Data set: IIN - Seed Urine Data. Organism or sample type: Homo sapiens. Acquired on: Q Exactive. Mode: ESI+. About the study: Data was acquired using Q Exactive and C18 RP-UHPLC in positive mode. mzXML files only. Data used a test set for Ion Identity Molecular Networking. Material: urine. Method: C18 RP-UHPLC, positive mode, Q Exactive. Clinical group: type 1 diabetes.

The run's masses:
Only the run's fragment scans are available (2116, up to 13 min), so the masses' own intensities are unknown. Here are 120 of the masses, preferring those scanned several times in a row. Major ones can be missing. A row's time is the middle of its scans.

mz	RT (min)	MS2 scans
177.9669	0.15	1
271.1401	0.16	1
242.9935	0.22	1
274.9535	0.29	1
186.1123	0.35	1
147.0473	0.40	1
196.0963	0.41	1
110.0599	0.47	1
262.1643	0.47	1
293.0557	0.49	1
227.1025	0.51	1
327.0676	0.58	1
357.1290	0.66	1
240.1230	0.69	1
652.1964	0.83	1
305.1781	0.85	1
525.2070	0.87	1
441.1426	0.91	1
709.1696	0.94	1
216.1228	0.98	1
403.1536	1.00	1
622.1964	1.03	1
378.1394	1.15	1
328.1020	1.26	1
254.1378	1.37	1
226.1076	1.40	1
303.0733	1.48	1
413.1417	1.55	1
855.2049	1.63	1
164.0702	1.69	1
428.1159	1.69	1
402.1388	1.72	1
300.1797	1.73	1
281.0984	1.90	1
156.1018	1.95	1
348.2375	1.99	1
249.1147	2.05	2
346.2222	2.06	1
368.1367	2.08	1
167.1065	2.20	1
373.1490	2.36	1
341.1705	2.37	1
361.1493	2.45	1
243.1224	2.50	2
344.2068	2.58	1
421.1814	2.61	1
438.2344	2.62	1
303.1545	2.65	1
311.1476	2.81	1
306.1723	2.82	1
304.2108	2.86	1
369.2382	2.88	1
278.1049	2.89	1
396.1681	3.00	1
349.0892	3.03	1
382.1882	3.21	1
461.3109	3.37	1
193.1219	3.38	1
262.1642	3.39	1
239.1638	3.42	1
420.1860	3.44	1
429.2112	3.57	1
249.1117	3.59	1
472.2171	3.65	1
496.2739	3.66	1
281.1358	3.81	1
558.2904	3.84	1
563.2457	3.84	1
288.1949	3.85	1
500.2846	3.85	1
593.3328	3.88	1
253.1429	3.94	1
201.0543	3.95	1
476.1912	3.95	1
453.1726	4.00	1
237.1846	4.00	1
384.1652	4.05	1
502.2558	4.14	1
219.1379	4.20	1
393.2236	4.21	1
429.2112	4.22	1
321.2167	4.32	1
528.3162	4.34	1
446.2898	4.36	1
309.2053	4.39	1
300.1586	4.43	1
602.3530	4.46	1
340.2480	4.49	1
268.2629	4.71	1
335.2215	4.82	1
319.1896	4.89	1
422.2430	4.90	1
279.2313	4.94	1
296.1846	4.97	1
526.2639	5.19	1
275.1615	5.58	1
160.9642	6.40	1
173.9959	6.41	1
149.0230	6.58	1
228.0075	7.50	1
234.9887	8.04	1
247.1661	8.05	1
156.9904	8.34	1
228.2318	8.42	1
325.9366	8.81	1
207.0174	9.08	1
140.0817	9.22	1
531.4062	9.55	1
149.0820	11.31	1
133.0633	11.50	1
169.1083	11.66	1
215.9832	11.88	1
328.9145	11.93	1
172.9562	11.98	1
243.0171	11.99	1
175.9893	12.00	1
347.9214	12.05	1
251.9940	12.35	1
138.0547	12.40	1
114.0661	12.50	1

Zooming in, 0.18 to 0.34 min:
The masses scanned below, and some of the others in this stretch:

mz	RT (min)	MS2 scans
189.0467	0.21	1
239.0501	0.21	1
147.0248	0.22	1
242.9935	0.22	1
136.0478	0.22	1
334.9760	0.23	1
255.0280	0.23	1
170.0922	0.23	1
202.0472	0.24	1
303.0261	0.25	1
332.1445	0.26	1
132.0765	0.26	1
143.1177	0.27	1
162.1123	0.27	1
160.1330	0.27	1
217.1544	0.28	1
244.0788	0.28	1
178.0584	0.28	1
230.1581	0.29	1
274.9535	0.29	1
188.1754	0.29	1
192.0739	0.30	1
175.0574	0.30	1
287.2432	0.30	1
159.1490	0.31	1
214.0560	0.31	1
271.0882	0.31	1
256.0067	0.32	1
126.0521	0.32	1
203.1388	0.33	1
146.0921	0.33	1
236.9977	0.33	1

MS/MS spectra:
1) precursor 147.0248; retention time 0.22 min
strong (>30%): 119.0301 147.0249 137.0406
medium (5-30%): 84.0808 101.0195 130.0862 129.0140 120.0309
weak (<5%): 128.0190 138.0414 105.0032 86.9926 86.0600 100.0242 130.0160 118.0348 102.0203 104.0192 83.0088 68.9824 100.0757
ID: Likely magnesium adduct ion: MgC2H7N2O4+.

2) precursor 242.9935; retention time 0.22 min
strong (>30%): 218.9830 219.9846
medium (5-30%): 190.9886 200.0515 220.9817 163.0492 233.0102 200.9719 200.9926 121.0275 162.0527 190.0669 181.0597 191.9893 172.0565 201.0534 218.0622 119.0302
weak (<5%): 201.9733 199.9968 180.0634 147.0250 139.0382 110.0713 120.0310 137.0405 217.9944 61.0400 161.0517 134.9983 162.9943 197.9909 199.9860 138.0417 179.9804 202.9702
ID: Likely inorganic or metal-containing ion. A better scan would help confirm this.

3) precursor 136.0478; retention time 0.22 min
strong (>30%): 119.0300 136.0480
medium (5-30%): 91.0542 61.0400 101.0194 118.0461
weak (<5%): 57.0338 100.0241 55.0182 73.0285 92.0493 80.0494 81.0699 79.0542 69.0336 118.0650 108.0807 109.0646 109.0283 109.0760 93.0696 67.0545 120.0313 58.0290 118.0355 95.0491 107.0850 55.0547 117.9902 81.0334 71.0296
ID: Best ion formula, uncertain: C4H7N3NaO+. Possibly formed in the source.

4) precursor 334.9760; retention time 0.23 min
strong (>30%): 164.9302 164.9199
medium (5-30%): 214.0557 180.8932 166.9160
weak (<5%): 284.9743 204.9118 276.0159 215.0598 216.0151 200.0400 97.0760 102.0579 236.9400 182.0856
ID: Likely inorganic or metal-containing ion.

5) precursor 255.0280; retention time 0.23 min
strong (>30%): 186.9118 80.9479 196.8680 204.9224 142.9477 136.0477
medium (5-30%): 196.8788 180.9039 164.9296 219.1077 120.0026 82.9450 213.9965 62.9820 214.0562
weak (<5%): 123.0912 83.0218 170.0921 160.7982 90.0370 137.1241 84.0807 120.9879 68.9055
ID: Likely inorganic or metal-containing ion.

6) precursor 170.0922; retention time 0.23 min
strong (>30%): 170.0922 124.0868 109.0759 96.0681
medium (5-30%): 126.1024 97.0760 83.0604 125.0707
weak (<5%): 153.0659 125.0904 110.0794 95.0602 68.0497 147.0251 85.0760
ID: C7H11N3O2, seen as [M+H]+. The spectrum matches 3-methylhistidine, c1ncc(CC(N)C(=O)O)n1C (MSI level 2). Ambiguous: 1-Methyl-L-histidine (Cn1cnc(CC(N)C(=O)O)c1) fits too. (Organic acids and derivatives > Carboxylic acids and derivatives).
Annotated peaks: 68.0497: C4H6N+ (C3H6N2O2 lost); 83.0604: C4H7N2+ (C3H5NO2 lost); 85.0760: C4H9N2+ (C3H3NO2 lost); 95.0602: C5H7N2+ (C2H5NO2 lost); 97.0760: C5H9N2+ (C2H3NO2 lost); 109.0759: C6H9N2+ (CH3NO2 lost); 124.0868: C6H10N3+ (CH2O2 lost); 125.0707: C6H9N2O+ (CH3NO lost); 126.1024: C6H12N3+ (CO2 lost); 153.0659: C7H9N2O2+ (NH3 lost); 170.0922: C7H12N3O2+ precursor

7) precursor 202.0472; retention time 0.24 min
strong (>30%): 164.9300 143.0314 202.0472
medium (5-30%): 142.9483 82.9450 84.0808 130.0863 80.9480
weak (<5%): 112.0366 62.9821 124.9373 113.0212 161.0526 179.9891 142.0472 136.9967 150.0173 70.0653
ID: Ion formula C9H9NNaO3+; adduct and structure open. Another ion of the same compound would help confirm this. Some main peaks are unassigned, so the spectrum may be mixed.

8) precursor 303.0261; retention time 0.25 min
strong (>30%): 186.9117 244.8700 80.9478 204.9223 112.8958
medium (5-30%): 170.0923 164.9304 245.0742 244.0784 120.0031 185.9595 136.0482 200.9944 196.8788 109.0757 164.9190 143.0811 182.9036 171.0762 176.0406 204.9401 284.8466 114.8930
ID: Low-mass fragments fit 109.0757 C6H9N2+. No confident formula. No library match.

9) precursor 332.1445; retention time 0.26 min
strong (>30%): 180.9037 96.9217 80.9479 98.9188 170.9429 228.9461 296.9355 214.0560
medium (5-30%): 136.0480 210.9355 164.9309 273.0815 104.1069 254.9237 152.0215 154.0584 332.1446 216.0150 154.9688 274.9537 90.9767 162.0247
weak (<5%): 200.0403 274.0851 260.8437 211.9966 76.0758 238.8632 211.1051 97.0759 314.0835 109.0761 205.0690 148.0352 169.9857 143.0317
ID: Ion formula C13H22N3O7+; adduct and structure open. A better scan would help confirm this. Some main peaks are unassigned, so the spectrum may be mixed.

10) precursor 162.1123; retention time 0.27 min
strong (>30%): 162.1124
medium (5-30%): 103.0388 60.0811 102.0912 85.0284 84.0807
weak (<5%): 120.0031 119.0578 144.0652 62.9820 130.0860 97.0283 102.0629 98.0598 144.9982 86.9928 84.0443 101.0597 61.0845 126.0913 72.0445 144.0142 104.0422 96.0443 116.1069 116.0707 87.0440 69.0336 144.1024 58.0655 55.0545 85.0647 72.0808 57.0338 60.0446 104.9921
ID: Ion formula C7H16NO3+; adduct and structure open.
Annotated peaks: 60.0811: C3H10N+ (C4H6O3 lost); 84.0443: C4H6NO+; 84.0807: C5H10N+ (C2H6O3 lost); 85.0284: C4H5O2+; 98.0598: C5H8NO+; 101.0597: C5H9O2+ (C2H7NO lost); 102.0912: C5H12NO+ (C2H4O2 lost); 103.0388: C4H7O3+ (C3H9N lost); 126.0913: C7H12NO+ (2 H2O lost); 130.0860: C6H12NO2+ (CH4O lost); 162.1124: C7H16NO3+ precursor

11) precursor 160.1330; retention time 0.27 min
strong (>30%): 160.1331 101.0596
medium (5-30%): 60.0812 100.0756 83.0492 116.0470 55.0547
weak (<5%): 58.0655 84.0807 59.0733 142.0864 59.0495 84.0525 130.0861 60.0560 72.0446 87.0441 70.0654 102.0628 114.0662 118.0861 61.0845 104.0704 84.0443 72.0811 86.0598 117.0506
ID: Ion formula C8H18NO2+; adduct and structure open.
Annotated peaks: 55.0547: C4H7+ (C4H11NO2 lost); 58.0655: C3H8N+ (C5H10O2 lost); 59.0495: C3H7O+ (C5H11NO lost); 60.0812: C3H10N+ (C5H8O2 lost); 83.0492: C5H7O+; 84.0807: C5H10N+ (C3H8O2 lost); 100.0756: C5H10NO+ (C3H8O lost); 101.0596: C5H9O2+ (C3H9N lost); 160.1331: C8H18NO2+ precursor

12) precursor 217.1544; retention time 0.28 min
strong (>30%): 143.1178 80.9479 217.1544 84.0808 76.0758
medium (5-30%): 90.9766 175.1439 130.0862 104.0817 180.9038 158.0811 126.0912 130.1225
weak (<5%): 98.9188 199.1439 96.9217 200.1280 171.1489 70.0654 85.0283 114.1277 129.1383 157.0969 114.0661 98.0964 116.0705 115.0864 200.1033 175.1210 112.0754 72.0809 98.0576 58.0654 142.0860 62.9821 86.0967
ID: Ion C10H21N2O3+, likely [M+H]+ of C10H20N2O3; structure open. Likely class: Carboxylic acids and derivatives.
Annotated peaks: 76.0758: C3H10NO+ (C7H11NO2 lost); 84.0808: C5H10N+ (C5H11NO3 lost); 126.0912: C7H12NO+ (C3H9NO2 lost); 130.0862: C6H12NO2+ (C4H9NO lost); 130.1225: C7H16NO+ (C3H5NO2 lost); 143.1178: C7H15N2O+ (C3H6O2 lost); 158.0811: C7H12NO3+ (C3H9N lost); 175.1439: C8H19N2O2+ (C2H2O lost); 199.1439: C10H19N2O2+ (H2O lost); 217.1544: C10H21N2O3+ precursor

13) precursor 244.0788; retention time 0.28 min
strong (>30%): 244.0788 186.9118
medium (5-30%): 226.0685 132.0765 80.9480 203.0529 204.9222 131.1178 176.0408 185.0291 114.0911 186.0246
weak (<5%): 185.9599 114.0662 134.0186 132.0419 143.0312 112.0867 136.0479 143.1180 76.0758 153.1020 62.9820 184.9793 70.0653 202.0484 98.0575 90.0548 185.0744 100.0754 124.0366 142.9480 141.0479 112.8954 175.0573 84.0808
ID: Ion formula C8H15NNaO6+; adduct and structure open. A better scan would help confirm this.

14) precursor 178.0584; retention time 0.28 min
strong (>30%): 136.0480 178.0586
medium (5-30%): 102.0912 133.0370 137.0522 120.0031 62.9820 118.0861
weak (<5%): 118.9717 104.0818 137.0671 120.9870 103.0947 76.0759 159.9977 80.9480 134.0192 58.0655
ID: [M+Na]+ of C6H9N3O2, probably histidine, NC(Cc1c[nH]cn1)C(=O)O. Likely class: Carboxylic acids and derivatives.
Annotated peaks: 133.0370: C5H6N2NaO+ (CH3NO lost); 136.0480: C4H7N3NaO+ (C2H2O lost); 178.0586: C6H9N3NaO2+ precursor
Ranked candidates for C6H9N3O2 [M+Na]+: histidine, NC(Cc1c[nH]cn1)C(=O)O: 0.77; NC(Cc1cn2n1C2)C(=O)O: 0.03; something else: 0.20

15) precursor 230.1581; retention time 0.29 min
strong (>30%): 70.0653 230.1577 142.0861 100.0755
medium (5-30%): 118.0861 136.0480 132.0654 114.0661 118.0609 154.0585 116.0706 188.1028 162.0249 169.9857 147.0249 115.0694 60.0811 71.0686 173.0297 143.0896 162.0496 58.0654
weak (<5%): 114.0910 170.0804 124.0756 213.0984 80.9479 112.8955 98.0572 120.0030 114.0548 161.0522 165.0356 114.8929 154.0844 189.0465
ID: Ion formula C11H21N2O3+; adduct and structure open. What was isolated is the M+1 isotope of that ion.

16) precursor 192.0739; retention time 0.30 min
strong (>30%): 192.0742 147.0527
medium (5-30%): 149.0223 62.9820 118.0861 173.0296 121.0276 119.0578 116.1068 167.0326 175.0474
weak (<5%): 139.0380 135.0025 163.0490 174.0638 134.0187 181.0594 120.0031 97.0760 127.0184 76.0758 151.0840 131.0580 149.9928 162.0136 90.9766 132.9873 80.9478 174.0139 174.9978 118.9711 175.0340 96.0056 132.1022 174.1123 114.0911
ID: Ion C7H11N3NaO2+, likely [M+Na]+ of C7H11N3O2; structure open.

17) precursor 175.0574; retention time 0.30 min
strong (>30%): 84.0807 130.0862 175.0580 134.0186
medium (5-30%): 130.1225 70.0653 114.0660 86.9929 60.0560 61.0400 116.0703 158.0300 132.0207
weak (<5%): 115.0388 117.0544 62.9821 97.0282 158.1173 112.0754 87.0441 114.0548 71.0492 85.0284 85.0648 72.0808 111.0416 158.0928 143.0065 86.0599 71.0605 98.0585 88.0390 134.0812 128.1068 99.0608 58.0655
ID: Low-mass fragments fit 114.0660 C4H8N3O+, 70.0653 C4H8N+. No confident formula. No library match.

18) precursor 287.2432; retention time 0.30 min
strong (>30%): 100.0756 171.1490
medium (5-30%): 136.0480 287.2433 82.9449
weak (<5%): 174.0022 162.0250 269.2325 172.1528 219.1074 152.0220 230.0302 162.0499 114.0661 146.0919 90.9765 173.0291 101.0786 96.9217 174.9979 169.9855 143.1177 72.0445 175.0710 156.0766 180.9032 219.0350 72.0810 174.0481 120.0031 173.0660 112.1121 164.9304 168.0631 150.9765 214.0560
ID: Low-mass fragments fit 100.0756 C5H10NO+. Formula candidates: C14H31N4O2+ 0.48. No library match.

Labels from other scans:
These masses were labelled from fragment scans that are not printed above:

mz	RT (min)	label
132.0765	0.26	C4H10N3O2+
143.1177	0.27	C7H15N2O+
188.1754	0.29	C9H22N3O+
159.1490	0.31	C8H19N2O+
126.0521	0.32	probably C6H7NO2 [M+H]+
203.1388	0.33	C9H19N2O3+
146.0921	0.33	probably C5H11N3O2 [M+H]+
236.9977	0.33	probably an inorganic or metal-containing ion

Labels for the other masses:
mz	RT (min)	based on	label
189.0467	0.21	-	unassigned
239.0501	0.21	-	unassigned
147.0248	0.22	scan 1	probably a magnesium adduct ion
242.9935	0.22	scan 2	probably an inorganic or metal-containing ion
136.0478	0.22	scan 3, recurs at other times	tentatively C4H7N3NaO+ (perhaps background, or a peak's tail)
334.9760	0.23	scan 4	probably an inorganic or metal-containing ion
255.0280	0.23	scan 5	probably an inorganic or metal-containing ion
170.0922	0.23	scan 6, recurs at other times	putatively 3-methylhistidine or an isomer, C7H11N3O2 [M+H]+ (perhaps background, or a peak's tail)
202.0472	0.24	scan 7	probably C9H9NNaO3+ (the spectrum may be mixed)
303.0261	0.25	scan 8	unassigned
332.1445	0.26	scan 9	probably C13H22N3O7+ (the spectrum may be mixed)
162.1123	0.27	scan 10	C7H16NO3+
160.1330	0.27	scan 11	C8H18NO2+
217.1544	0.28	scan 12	probably C10H20N2O3 [M+H]+
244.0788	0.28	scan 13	probably C8H15NNaO6+
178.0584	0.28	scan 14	likely histidine, C6H9N3O2 [M+Na]+
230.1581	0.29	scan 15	perhaps an isotope peak of C11H21N2O3+
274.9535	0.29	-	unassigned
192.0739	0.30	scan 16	probably C7H11N3O2 [M+Na]+
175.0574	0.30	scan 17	unassigned
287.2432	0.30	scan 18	unassigned
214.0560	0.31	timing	probably [M+2Na-H]+ of the molecule that gives 192.0739 (C7H11N3O2)
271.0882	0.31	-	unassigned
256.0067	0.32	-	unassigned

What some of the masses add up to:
- At 0.30 min, 2 masses probably come from one molecule, C7H11N3O2: 192.0739 [M+Na]+ and 214.0560 [M+2Na-H]+.